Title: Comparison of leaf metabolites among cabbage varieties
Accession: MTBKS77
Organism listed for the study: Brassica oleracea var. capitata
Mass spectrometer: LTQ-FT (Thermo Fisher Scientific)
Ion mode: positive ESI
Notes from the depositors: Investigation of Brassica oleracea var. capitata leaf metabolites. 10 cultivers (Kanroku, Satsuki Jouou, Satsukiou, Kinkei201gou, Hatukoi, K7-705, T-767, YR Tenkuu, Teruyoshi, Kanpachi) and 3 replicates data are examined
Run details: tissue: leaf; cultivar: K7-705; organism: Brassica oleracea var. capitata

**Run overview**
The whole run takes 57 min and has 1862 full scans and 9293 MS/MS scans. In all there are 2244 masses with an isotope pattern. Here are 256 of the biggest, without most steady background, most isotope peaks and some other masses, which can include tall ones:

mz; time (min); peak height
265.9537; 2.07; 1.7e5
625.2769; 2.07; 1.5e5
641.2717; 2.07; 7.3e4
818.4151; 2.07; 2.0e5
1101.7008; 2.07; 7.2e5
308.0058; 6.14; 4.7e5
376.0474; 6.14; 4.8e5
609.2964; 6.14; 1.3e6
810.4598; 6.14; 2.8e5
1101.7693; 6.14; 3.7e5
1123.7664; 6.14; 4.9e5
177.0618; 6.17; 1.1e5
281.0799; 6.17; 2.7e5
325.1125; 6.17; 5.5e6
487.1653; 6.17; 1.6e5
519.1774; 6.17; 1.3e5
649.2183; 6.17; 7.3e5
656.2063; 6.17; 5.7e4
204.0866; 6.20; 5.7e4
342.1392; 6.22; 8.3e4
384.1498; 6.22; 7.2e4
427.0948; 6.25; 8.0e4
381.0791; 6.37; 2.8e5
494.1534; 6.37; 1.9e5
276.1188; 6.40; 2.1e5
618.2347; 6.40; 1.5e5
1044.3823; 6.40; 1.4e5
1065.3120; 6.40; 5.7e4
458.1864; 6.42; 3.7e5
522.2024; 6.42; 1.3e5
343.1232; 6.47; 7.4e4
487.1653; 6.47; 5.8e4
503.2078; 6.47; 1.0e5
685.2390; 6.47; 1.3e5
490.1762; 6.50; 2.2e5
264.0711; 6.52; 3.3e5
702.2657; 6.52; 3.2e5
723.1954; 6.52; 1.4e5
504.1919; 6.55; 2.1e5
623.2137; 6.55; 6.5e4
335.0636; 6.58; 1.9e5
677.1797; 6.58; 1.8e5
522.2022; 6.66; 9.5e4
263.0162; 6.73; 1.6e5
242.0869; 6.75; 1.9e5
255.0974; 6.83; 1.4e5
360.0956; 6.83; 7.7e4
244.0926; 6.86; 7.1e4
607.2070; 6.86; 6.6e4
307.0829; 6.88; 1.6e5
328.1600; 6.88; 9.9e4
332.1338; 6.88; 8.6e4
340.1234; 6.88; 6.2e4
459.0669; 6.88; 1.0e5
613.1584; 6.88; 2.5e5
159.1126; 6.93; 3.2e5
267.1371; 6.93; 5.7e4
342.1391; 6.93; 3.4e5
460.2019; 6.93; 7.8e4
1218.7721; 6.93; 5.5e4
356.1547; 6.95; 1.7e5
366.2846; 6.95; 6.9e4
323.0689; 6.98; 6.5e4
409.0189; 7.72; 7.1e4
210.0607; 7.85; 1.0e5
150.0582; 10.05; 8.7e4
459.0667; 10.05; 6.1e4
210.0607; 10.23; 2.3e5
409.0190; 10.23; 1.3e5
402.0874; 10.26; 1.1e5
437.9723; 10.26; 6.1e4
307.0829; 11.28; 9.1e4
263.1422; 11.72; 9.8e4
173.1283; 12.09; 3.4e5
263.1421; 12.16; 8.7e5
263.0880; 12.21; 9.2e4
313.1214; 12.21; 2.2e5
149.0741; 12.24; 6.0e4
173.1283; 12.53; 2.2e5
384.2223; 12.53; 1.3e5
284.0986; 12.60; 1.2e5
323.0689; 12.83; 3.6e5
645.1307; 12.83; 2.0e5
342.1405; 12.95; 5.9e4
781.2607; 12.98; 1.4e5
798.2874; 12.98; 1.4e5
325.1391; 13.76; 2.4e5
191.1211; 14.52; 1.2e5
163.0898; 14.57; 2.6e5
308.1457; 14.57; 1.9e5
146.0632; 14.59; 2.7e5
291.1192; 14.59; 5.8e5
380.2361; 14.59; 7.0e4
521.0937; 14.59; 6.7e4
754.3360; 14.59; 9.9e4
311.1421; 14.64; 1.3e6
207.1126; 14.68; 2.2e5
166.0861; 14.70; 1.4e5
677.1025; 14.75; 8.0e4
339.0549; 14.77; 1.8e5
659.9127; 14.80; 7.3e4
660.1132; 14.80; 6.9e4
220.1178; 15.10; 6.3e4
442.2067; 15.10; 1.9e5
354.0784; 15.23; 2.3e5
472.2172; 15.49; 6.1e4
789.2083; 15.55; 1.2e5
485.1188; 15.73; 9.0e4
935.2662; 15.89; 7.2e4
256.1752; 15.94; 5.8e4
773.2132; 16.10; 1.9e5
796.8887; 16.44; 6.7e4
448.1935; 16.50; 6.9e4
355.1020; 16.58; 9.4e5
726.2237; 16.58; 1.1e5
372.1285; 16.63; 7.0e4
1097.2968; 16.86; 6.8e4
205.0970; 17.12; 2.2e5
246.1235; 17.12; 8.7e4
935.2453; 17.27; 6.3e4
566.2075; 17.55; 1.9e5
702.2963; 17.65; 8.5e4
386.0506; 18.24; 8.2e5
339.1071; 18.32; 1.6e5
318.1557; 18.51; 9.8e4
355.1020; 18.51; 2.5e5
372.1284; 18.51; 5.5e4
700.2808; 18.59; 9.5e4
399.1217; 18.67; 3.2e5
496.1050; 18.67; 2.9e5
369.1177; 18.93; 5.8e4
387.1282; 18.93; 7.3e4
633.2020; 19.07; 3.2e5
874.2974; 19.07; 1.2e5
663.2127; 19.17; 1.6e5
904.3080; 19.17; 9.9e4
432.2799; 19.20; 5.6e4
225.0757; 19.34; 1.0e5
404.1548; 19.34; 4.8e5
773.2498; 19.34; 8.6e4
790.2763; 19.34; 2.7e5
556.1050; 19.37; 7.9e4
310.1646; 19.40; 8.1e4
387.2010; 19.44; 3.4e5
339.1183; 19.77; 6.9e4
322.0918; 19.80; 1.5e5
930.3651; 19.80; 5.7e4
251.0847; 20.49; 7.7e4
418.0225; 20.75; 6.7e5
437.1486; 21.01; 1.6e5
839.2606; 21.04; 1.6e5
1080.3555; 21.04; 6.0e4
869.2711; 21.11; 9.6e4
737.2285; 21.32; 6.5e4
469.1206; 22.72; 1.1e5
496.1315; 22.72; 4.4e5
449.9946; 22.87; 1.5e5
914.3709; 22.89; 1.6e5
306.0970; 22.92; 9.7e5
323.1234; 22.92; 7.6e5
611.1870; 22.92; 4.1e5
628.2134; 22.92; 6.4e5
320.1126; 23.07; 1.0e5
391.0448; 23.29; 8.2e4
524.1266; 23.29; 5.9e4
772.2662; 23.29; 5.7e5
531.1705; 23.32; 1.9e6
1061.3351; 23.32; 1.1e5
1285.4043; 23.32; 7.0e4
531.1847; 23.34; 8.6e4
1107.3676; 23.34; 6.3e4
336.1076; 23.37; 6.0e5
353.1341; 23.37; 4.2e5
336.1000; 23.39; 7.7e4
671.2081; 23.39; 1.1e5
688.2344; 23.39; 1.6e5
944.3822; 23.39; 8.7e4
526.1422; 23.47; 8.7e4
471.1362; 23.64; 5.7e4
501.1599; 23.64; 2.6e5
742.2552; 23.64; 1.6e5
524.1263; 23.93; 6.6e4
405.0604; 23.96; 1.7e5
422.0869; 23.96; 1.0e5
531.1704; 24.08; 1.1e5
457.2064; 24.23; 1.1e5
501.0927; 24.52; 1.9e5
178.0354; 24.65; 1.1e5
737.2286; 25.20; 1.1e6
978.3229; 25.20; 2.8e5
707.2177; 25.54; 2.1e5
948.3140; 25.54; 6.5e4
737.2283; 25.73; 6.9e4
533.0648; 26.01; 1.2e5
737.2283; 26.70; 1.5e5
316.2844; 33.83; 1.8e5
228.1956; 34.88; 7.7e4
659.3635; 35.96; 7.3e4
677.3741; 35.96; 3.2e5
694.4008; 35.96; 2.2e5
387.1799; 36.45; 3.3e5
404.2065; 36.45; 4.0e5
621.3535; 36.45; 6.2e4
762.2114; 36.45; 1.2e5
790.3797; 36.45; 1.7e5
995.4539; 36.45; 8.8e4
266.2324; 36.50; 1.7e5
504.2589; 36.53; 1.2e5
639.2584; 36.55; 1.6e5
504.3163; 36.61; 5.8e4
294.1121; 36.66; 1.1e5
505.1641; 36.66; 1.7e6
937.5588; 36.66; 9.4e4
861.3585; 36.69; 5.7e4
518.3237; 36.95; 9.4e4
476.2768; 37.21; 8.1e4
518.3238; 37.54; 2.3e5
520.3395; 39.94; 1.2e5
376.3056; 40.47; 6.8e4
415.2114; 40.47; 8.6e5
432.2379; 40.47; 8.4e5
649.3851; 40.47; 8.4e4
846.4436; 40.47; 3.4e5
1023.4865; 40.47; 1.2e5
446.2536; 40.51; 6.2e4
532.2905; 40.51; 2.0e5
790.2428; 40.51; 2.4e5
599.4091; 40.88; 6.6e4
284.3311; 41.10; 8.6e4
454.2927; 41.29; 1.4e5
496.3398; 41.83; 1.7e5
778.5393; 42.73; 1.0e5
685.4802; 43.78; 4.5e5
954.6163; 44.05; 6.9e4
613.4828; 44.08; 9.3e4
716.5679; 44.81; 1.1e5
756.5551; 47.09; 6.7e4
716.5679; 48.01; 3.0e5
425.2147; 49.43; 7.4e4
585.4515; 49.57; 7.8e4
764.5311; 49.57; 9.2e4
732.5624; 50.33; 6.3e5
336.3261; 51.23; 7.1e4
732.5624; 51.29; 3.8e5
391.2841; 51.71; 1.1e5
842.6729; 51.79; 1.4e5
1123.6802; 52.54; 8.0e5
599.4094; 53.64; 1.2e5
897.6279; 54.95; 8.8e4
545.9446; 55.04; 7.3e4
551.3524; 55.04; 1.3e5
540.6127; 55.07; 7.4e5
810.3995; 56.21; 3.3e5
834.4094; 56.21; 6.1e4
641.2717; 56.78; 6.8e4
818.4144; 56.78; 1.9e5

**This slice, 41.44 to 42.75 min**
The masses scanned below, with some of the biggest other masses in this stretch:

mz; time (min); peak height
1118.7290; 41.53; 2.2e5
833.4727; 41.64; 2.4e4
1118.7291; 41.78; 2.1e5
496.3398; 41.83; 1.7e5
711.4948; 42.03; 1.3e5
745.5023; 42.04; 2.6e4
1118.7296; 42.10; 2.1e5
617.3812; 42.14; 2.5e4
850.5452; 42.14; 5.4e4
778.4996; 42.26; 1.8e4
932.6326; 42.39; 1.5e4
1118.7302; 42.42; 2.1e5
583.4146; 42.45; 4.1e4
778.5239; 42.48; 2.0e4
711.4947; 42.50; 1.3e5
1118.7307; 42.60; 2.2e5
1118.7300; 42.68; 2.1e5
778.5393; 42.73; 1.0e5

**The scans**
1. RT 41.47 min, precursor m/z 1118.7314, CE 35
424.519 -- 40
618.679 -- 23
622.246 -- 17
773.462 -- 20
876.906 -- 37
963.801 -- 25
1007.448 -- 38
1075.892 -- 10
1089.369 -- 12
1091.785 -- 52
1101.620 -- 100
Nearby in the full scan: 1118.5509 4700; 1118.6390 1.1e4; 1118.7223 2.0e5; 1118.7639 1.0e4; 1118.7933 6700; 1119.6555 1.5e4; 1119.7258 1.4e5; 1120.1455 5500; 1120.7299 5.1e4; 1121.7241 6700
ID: Tentative composition C60H96N9O11+. Another ion of the same compound would help confirm this. Much of the strong signal is not assigned to this ion.

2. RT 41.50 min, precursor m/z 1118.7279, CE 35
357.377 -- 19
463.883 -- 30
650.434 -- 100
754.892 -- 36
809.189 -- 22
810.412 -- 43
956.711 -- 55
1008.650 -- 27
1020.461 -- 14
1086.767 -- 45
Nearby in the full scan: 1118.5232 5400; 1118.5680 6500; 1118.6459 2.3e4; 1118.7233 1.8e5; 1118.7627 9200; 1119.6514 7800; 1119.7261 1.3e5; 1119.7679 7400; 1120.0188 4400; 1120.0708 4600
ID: Tentative composition C60H96N9O11+. Another ion of the same compound would help confirm this.

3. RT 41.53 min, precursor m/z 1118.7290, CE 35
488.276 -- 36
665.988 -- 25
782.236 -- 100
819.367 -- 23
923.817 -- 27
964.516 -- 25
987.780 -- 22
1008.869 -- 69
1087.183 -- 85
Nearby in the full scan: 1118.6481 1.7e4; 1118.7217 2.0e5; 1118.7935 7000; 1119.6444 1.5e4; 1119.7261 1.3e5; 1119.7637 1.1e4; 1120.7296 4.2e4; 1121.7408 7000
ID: Tentative composition C60H96N9O11+. Another ion of the same compound would help confirm this. Much of the strong signal is not assigned to this ion.

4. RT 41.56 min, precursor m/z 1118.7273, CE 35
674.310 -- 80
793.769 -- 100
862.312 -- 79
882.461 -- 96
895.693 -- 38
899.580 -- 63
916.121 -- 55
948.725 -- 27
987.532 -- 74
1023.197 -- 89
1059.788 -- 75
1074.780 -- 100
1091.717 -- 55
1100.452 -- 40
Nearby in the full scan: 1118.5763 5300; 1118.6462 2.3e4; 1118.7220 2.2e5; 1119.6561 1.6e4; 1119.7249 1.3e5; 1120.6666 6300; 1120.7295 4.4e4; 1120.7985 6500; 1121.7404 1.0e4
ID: Losses from the precursor: HCN to 1091.717. Tentative composition C60H96N9O11+. Another ion of the same compound would help confirm this. Much of the strong signal is not assigned to this ion.

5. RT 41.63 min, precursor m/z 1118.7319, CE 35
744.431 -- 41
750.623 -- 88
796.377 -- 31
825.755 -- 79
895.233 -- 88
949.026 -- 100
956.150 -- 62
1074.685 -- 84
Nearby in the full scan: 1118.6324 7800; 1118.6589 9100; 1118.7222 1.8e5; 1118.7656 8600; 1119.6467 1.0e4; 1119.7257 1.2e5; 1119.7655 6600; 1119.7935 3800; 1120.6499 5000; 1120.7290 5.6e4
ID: Tentative composition C60H96N9O11+. Another ion of the same compound would help confirm this.

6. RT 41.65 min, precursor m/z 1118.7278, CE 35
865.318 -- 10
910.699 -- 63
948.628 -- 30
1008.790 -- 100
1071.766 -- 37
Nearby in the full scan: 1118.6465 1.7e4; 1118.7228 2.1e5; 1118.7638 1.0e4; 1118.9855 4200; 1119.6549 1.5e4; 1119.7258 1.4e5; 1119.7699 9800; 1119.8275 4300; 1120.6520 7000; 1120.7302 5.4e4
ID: Tentative composition C60H96N9O11+. Another ion of the same compound would help confirm this. Much of the strong signal is not assigned to this ion.

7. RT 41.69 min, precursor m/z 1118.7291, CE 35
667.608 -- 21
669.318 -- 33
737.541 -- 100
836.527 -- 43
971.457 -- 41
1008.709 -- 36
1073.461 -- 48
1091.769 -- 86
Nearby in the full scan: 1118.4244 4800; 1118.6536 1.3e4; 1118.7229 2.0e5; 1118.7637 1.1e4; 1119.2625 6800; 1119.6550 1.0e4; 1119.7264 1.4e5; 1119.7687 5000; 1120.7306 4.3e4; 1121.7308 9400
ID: Tentative composition C60H96N9O11+. Another ion of the same compound would help confirm this. Estimated probability 0.62.

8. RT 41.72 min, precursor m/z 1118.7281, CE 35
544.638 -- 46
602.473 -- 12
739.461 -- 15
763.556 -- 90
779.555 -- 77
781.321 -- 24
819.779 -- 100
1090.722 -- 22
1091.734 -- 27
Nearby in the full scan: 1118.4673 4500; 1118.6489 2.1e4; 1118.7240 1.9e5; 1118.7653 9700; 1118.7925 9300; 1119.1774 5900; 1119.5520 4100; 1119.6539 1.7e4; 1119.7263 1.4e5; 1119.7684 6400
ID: Tentative composition C60H96N9O11+. Another ion of the same compound would help confirm this. Much of the strong signal is not assigned to this ion.

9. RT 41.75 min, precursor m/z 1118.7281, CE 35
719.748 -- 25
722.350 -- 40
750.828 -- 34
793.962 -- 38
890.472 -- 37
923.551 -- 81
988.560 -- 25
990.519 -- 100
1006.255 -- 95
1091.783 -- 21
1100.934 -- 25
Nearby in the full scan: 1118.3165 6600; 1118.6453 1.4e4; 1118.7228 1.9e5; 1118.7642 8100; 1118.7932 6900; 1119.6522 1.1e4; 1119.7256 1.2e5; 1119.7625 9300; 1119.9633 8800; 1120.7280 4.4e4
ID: Tentative composition C60H96N9O11+. Another ion of the same compound would help confirm this. Much of the strong signal is not assigned to this ion.

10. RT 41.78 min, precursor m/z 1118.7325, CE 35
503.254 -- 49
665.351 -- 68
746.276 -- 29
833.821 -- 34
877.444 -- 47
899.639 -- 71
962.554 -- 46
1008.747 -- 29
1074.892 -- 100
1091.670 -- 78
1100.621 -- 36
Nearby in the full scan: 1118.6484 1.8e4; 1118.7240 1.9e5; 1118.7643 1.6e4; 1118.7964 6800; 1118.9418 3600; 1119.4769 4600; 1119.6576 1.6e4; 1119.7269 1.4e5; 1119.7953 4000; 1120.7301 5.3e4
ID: Tentative composition C60H96N9O11+. Another ion of the same compound would help confirm this. Estimated probability 0.66.

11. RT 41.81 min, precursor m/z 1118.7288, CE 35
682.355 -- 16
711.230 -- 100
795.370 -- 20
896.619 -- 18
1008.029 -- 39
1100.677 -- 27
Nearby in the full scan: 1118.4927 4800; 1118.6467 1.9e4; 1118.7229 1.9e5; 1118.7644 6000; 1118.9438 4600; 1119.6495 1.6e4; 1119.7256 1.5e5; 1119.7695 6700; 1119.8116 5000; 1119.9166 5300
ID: Tentative composition C60H96N9O11+. Another ion of the same compound would help confirm this. Much of the strong signal is not assigned to this ion.

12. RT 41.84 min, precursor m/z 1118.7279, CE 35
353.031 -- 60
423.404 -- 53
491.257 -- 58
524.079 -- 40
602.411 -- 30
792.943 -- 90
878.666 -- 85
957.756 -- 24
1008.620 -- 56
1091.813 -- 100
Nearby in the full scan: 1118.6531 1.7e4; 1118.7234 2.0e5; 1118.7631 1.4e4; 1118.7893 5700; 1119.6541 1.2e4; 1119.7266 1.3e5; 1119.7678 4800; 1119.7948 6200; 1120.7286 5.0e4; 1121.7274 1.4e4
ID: Tentative composition C60H96N9O11+. Another ion of the same compound would help confirm this. Estimated probability 0.66.

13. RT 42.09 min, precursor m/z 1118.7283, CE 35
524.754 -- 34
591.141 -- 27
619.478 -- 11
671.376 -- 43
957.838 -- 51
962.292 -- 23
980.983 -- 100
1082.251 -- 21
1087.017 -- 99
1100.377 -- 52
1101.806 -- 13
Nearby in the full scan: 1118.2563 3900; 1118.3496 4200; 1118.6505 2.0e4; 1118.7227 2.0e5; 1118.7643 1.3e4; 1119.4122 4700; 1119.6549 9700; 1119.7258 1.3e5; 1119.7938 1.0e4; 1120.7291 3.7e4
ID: Tentative composition C60H96N9O11+. Another ion of the same compound would help confirm this. Much of the strong signal is not assigned to this ion.

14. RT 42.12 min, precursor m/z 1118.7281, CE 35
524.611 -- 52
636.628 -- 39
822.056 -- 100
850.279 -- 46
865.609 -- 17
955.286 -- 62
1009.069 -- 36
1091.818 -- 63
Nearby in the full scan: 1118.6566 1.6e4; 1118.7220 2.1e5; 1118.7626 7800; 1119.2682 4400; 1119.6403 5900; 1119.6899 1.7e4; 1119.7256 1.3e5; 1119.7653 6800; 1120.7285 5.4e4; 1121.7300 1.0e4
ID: Tentative composition C60H96N9O11+. Another ion of the same compound would help confirm this. Much of the strong signal is not assigned to this ion.

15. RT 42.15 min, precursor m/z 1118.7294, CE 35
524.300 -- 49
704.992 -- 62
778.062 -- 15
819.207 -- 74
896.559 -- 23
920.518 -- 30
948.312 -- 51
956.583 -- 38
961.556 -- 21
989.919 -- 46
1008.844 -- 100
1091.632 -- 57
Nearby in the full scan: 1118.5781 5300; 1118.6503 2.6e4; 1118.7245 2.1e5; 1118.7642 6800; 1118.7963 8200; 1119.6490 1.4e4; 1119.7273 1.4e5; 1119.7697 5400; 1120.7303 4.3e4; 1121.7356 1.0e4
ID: Tentative composition C60H96N9O11+. Another ion of the same compound would help confirm this. Much of the strong signal is not assigned to this ion.

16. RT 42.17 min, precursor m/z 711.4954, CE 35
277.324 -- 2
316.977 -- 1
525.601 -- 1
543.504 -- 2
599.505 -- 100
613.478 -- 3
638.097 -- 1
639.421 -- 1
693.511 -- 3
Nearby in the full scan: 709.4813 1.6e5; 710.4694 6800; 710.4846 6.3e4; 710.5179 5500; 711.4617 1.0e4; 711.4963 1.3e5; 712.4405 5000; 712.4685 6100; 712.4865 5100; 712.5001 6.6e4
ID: Tentative composition C40H72O8P+. Estimated probability 0.63.
Possible structures for C40H71O8P [M+H]+ (probability):
- CCCCCC=CCC=CCCCCCCCC(=O)OCC(COP(=O)(O)OC)OC(=O)CCCCCCCC=CCC=CCCCCC 20%
- CCC=CCC=CCC=CCCCCCCCC(=O)OC(COC(=O)CCCCCCCC=CCCCCCCCC)COP(=O)(O)OC 7%
- CCC=CCC=CCC=CCCCCCCCCCC(=O)OC(COC(=O)CCCCCCCC=CCCCCCC)COP(=O)(O)OC 7%
- CCC=CCC=CCC=CCCCCCC(=O)OC(COC(=O)CCCCCCCCCC=CCCCCCCCC)COP(=O)(O)OC 7%
- CCCCC=CCC=CCCCCCCCC(=O)OCC(COP(=O)(O)OC)OC(=O)CCCCCCCC=CCC=CCCCCCC 5%
- not listed 54%

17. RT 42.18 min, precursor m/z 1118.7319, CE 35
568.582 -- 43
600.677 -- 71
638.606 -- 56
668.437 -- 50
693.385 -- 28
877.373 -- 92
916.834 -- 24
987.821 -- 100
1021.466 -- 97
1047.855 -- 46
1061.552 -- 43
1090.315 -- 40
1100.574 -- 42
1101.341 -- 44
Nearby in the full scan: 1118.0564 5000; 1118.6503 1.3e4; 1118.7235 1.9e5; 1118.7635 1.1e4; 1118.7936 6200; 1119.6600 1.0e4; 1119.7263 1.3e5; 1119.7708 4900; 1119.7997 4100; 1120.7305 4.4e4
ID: Tentative composition C60H96N9O11+. Another ion of the same compound would help confirm this. Much of the strong signal is not assigned to this ion.

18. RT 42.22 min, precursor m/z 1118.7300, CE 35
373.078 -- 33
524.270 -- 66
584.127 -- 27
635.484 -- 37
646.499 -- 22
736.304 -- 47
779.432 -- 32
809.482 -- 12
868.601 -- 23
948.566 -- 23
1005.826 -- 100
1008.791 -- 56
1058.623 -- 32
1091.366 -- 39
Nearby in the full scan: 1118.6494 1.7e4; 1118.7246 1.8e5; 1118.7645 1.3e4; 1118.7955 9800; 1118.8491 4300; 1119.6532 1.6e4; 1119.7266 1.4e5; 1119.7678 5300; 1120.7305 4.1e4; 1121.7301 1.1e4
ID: Tentative composition C60H96N9O11+. Another ion of the same compound would help confirm this. Much of the strong signal is not assigned to this ion.

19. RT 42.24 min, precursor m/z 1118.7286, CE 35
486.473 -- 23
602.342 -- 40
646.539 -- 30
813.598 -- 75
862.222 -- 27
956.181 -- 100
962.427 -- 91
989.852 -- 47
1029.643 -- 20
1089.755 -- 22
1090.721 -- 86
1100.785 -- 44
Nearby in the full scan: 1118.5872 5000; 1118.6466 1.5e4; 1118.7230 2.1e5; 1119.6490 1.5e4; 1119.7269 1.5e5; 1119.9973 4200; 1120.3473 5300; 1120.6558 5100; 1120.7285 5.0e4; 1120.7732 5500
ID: Tentative composition C60H96N9O11+. Another ion of the same compound would help confirm this. Much of the strong signal is not assigned to this ion.

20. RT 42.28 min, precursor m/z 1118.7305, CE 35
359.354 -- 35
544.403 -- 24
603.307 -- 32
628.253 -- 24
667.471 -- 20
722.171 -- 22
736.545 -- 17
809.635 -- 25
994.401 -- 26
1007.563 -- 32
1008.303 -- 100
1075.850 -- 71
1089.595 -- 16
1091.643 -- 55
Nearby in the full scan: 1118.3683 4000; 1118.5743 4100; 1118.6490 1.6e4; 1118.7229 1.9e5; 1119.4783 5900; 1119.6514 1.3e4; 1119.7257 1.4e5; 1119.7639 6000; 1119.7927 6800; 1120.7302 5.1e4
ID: Tentative composition C60H96N9O11+. Another ion of the same compound would help confirm this. Much of the strong signal is not assigned to this ion.

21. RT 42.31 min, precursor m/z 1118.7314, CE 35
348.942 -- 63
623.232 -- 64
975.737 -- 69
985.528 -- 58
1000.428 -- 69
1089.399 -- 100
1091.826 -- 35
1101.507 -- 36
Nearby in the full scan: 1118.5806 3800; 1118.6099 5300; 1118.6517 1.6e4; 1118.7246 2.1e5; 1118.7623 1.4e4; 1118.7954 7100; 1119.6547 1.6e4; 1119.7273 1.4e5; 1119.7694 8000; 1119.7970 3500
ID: Tentative composition C60H96N9O11+. Another ion of the same compound would help confirm this. Much of the strong signal is not assigned to this ion.

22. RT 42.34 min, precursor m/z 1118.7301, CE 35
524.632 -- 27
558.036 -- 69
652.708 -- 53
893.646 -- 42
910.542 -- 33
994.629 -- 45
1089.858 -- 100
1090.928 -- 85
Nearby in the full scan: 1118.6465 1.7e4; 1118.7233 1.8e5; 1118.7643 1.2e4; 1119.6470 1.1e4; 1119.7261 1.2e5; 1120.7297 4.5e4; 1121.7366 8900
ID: Tentative composition C60H96N9O11+. Another ion of the same compound would help confirm this. Much of the strong signal is not assigned to this ion.

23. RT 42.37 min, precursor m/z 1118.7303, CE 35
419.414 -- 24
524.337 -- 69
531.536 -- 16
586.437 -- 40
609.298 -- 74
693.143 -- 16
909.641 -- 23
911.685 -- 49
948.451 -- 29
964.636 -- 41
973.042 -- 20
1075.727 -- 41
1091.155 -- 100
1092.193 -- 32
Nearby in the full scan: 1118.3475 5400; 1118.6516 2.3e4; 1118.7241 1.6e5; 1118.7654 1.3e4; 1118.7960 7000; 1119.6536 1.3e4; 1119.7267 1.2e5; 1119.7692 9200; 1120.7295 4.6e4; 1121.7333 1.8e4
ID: Losses from the precursor: HNCO to 1075.727. Tentative composition C60H96N9O11+. Another ion of the same compound would help confirm this. Much of the strong signal is not assigned to this ion.

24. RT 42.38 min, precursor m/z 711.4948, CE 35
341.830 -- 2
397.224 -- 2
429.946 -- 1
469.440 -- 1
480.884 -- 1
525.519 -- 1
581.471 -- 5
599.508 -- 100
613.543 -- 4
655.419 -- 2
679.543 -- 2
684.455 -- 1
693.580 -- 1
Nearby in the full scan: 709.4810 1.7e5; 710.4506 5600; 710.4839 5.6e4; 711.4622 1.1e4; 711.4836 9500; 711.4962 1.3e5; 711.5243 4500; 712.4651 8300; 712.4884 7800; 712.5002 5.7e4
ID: Fragments: 599.508 C39H67O4+, 581.471 C35H66O4P+. Tentative composition C40H72O8P+. Estimated probability 0.53.
Possible structures for C40H71O8P [M+H]+ (probability):
- CCCCCC=CCC=CCCCCCCCC(=O)OCC(COP(=O)(O)OC)OC(=O)CCCCCCCC=CCC=CCCCCC 18%
- CCC=CCC=CCC=CCCCCCCCCCC(=O)OC(COC(=O)CCCCCCCC=CCCCCCC)COP(=O)(O)OC 6%
- CCC=CCC=CCC=CCCCCCCCC(=O)OC(COC(=O)CCCCCCCC=CCCCCCCCC)COP(=O)(O)OC 5%
- CCC=CCC=CCC=CCCCCCC(=O)OC(COC(=O)CCCCCCCCCC=CCCCCCCCC)COP(=O)(O)OC 4%
- CCCCC=CCCCCCCCC(=O)OCC(COP(=O)(O)OC)OC(=O)CCCCCCCCC=CCC=CCC=CCCCCC 4%
- not listed 63%

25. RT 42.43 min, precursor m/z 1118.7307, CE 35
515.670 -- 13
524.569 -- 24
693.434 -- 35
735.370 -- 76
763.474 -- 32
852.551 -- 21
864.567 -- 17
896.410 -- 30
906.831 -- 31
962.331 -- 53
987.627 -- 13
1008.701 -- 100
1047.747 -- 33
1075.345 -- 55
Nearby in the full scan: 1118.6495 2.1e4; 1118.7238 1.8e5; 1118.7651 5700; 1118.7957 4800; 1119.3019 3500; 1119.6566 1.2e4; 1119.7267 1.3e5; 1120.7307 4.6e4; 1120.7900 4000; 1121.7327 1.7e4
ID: Tentative composition C60H96N9O11+. Another ion of the same compound would help confirm this. Estimated probability 0.75.

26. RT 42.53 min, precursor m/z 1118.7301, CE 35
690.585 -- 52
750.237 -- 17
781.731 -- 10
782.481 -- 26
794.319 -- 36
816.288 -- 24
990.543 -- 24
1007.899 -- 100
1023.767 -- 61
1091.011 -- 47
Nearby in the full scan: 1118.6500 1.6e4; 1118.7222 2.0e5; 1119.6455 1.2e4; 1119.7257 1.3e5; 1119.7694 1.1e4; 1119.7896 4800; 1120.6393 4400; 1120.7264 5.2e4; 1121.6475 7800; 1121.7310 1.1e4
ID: Tentative composition C60H96N9O11+. Another ion of the same compound would help confirm this. Much of the strong signal is not assigned to this ion.

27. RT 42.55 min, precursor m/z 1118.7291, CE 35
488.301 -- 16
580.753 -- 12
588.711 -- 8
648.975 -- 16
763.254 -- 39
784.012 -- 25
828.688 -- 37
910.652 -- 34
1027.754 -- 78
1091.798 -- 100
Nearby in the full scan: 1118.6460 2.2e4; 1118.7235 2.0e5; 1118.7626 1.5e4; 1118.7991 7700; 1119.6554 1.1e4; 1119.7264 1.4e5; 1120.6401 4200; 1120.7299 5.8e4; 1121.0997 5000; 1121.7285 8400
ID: Tentative composition C60H96N9O11+. Another ion of the same compound would help confirm this. Much of the strong signal is not assigned to this ion.

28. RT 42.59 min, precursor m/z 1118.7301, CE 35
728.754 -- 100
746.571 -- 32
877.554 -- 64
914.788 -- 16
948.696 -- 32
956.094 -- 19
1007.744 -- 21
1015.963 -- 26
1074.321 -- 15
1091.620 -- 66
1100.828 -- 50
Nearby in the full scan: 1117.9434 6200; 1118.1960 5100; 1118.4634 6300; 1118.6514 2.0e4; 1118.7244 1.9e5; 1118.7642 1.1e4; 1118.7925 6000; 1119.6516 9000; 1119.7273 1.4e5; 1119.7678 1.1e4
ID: Tentative composition C60H96N9O11+. Another ion of the same compound would help confirm this.

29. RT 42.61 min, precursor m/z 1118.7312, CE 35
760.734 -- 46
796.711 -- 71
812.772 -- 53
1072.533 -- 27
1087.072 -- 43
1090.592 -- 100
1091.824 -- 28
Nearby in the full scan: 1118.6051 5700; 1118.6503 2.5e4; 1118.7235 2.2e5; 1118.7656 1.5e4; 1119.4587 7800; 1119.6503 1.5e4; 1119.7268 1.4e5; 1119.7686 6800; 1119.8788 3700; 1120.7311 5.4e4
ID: Tentative composition C60H96N9O11+. Another ion of the same compound would help confirm this. Much of the strong signal is not assigned to this ion.

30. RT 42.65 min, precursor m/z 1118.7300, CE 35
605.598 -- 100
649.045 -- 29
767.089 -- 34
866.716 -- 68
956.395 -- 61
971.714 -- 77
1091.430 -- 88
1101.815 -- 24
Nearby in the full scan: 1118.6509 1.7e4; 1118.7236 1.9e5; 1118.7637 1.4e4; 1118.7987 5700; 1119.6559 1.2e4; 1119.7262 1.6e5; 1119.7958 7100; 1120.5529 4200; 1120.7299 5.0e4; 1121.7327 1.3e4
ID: Tentative composition C60H96N9O11+. Another ion of the same compound would help confirm this. Much of the strong signal is not assigned to this ion.

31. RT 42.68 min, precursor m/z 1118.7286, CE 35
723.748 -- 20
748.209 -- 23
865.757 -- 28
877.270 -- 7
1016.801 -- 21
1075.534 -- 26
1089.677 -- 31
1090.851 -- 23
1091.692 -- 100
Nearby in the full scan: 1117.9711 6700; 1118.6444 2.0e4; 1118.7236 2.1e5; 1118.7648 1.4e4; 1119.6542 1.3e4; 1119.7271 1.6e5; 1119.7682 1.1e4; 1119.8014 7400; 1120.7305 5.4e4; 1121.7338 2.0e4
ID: Tentative composition C60H96N9O11+. Another ion of the same compound would help confirm this. Estimated probability 0.70.

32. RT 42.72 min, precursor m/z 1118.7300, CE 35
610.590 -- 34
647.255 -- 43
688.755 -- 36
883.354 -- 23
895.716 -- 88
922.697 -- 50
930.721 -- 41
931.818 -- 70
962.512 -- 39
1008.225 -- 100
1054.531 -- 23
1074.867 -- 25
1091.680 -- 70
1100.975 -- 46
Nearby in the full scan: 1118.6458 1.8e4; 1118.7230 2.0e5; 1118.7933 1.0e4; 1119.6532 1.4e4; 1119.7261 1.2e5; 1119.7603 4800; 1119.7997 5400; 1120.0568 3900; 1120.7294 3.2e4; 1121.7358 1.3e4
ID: Tentative composition C60H96N9O11+. Another ion of the same compound would help confirm this. Much of the strong signal is not assigned to this ion.

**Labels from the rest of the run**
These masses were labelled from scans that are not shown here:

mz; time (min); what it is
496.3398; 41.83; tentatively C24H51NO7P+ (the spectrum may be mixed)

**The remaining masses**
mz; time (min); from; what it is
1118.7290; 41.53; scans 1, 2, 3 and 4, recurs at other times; tentatively C60H96N9O11+ (the spectrum may be mixed) (perhaps background, or a peak's tail)
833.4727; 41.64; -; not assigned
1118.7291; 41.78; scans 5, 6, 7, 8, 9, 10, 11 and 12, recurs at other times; tentatively C60H96N9O11+ (perhaps background, or a peak's tail)
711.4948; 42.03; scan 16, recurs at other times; tentatively C40H72O8P+ (perhaps background, or a peak's tail)
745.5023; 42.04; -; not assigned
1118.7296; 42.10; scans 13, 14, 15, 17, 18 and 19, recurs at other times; tentatively C60H96N9O11+ (the spectrum may be mixed) (perhaps background, or a peak's tail)
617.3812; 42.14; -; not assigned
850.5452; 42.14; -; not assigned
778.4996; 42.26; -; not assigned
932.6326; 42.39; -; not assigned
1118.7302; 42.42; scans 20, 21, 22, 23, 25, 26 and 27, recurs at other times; tentatively C60H96N9O11+ (the spectrum may be mixed) (perhaps background, or a peak's tail)
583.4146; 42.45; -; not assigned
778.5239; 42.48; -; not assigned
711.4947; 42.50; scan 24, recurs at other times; tentatively C40H72O8P+ (perhaps background, or a peak's tail)
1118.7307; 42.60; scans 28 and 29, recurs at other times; tentatively C60H96N9O11+ (perhaps background, or a peak's tail)
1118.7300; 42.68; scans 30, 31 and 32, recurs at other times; tentatively C60H96N9O11+ (the spectrum may be mixed) (perhaps background, or a peak's tail)
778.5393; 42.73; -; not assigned